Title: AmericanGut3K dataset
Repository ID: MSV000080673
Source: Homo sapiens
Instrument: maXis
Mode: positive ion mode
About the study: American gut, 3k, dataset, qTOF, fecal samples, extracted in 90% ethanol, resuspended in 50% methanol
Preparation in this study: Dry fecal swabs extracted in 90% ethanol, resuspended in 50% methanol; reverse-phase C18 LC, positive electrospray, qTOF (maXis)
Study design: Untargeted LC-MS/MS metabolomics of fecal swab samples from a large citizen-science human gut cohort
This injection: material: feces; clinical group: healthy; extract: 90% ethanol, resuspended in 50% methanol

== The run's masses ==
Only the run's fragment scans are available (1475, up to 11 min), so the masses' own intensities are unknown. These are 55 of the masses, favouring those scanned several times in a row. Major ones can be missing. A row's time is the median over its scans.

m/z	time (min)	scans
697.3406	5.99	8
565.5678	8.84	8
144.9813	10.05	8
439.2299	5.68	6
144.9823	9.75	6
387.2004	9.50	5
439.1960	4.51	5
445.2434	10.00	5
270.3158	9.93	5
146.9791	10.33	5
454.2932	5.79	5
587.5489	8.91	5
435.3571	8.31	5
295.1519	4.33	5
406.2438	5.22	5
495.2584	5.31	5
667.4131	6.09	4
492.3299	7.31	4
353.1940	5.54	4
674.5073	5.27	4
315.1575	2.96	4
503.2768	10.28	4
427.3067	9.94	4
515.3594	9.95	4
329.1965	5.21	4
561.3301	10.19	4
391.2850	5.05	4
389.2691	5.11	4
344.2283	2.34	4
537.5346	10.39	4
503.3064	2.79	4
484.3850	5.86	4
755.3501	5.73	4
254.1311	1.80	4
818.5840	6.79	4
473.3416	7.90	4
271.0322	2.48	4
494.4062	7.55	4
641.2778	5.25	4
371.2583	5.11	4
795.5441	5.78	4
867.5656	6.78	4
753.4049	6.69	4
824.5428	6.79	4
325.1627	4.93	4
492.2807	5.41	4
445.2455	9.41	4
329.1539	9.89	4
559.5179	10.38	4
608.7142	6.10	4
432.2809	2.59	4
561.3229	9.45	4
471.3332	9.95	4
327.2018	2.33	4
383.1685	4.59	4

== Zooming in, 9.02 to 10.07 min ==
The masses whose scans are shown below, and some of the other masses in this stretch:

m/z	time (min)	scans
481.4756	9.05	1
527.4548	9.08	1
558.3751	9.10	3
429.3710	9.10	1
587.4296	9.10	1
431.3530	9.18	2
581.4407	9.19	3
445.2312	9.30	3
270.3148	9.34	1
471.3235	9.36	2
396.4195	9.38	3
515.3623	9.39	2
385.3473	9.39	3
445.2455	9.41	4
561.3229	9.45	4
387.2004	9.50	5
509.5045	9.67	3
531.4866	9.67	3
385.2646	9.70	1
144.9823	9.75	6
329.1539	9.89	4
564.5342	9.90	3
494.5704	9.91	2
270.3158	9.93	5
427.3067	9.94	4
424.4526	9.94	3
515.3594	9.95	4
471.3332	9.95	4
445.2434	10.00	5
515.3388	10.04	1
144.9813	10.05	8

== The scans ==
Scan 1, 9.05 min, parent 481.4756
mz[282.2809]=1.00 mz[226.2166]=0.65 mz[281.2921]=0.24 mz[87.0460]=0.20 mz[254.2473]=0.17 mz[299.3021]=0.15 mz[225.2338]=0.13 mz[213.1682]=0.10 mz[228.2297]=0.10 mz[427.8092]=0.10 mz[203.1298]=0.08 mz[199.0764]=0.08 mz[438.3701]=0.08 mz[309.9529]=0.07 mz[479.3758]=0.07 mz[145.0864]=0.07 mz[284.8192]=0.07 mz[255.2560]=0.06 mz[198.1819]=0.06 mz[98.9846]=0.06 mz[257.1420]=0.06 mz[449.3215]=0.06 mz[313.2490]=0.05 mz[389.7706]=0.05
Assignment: Best ion formula, uncertain: C30H61N2O2+. This scan alone may not settle the call.

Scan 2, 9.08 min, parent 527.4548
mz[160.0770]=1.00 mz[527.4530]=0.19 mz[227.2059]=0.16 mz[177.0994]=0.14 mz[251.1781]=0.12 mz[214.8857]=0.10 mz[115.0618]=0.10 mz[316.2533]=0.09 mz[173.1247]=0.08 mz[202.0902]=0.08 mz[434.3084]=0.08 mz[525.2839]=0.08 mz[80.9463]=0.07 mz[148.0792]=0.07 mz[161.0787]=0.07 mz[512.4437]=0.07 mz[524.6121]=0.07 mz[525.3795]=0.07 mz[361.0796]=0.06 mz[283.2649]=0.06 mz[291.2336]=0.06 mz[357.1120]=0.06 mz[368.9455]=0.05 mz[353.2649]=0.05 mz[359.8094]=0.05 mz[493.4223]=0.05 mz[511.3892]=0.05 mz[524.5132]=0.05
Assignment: Best ion formula, uncertain: C34H59N2O2+.

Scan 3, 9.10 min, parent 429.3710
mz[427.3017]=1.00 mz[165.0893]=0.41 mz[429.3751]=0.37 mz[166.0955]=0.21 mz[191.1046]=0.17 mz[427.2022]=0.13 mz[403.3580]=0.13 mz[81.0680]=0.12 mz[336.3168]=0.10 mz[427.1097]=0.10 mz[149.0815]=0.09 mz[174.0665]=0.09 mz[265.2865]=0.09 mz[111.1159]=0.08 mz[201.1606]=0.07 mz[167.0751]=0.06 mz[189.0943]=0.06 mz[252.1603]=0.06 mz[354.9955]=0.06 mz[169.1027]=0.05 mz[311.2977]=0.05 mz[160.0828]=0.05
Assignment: Ion formula C29H49O2+; adduct and structure open. This scan alone may not settle the call. Some main peaks are unassigned, so the spectrum may be mixed.

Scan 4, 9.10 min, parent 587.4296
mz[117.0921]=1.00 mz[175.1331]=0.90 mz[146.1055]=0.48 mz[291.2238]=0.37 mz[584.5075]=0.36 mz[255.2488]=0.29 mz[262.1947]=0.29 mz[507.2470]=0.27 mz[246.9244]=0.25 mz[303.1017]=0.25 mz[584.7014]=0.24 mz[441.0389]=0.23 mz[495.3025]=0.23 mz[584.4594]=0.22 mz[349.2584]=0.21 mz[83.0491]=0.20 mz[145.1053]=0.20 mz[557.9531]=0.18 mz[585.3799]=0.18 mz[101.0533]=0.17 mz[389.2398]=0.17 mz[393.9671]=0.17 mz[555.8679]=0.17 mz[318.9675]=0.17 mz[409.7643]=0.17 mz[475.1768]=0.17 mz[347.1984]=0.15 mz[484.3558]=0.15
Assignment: Best ion formula, uncertain: C36H59O6+. This scan alone may not settle the call.

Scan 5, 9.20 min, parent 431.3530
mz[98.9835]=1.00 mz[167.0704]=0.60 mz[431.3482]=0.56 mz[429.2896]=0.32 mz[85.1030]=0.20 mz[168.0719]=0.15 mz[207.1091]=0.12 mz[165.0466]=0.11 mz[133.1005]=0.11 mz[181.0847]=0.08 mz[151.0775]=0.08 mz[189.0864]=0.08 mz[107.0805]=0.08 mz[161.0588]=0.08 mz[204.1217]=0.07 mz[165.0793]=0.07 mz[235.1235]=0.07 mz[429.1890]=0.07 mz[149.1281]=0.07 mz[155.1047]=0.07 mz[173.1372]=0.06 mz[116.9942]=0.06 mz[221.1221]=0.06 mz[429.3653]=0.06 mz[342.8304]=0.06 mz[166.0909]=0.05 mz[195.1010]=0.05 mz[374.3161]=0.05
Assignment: Best ion formula, uncertain: C28H47O3+. This scan alone may not settle the call. Some main peaks are unassigned, so the spectrum may be mixed.

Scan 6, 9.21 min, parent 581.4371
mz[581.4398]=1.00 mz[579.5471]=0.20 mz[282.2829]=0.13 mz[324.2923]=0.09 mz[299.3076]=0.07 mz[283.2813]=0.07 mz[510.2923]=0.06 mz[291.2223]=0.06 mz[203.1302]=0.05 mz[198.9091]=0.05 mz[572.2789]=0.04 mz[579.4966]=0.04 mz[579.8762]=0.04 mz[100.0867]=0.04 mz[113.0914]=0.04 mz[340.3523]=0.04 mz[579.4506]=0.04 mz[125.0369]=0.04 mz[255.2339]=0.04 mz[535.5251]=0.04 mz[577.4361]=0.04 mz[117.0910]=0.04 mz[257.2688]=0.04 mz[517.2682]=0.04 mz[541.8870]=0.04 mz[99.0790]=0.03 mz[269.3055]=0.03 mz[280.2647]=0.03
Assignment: Best ion formula, uncertain: C32H62NaO7+. This scan alone may not settle the call.

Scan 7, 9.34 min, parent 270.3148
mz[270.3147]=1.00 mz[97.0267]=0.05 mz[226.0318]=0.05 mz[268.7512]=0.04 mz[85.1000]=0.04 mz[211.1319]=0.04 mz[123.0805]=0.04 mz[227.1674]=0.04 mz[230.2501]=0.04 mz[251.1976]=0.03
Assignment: Best ion formula, uncertain: C18H40N+.

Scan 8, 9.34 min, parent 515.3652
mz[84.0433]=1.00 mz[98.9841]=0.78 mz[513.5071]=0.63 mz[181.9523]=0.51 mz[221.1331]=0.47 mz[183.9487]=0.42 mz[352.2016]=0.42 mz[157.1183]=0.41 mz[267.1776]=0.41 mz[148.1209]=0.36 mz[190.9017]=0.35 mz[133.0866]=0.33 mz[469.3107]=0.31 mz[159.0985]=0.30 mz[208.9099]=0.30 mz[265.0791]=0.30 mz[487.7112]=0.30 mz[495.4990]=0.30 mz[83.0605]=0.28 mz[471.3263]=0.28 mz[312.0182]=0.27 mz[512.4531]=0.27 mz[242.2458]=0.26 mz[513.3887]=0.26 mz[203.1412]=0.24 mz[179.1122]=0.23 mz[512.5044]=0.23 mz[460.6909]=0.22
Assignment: Fragments with one fitting formula: 83.0605 C4H7N2+.

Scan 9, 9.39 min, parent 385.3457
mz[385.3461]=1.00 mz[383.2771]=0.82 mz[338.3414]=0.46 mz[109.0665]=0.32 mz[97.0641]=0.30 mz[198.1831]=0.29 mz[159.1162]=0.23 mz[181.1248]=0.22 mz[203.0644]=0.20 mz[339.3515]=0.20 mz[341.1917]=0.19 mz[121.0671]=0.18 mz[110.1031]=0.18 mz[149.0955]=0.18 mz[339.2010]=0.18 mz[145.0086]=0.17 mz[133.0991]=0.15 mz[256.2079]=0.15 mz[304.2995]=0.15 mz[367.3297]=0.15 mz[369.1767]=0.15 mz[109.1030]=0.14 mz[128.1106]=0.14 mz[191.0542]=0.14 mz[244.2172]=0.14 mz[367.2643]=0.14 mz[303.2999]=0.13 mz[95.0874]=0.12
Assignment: Best ion formula, uncertain: C27H45O+.

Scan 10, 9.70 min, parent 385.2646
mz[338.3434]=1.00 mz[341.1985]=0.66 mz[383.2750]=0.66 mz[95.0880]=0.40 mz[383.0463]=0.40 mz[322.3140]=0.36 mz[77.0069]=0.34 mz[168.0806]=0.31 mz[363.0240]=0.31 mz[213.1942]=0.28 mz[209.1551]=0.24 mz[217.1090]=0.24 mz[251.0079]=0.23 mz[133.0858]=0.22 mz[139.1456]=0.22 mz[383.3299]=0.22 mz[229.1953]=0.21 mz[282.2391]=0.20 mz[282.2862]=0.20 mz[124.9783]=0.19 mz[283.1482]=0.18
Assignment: Best ion formula, uncertain: C27H33N2+. Some main peaks are unassigned, so the spectrum may be mixed.

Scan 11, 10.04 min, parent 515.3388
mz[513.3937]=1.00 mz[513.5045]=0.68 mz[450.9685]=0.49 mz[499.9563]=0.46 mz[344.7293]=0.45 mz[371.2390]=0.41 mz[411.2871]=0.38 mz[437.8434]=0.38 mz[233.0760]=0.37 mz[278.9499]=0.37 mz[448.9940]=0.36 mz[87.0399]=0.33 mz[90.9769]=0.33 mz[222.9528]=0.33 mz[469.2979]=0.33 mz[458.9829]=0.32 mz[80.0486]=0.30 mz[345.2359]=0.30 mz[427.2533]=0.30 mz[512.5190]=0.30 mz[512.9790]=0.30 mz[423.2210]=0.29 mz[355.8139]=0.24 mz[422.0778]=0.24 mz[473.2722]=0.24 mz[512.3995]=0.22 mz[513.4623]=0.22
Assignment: Precursor loses C2H6O to 469.2979. Fragments with one fitting formula: 80.0486 C5H6N+.

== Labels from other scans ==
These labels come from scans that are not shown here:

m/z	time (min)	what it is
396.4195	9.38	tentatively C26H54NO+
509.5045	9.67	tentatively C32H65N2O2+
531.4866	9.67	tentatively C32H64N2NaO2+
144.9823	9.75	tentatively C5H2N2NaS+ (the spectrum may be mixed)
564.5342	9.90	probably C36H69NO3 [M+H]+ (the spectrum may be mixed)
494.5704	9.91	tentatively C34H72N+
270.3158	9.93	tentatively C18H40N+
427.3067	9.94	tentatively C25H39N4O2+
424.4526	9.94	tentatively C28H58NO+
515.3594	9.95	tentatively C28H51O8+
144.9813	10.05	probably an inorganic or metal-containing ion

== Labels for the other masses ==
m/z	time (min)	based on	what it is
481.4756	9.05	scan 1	tentatively C30H61N2O2+
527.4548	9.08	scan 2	tentatively C34H59N2O2+
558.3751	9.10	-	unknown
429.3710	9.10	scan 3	probably C29H49O2+ (the spectrum may be mixed)
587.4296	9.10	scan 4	tentatively C36H59O6+
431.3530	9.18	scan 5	tentatively C28H47O3+ (the spectrum may be mixed)
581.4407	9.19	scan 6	tentatively C32H62NaO7+
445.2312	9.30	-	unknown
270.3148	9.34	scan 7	tentatively C18H40N+
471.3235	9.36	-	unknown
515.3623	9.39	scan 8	unknown
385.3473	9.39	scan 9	tentatively C27H45O+
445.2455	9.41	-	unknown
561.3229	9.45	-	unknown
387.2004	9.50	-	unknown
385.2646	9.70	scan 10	tentatively C27H33N2+ (the spectrum may be mixed)
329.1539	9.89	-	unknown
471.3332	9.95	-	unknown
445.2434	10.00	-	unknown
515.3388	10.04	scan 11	unknown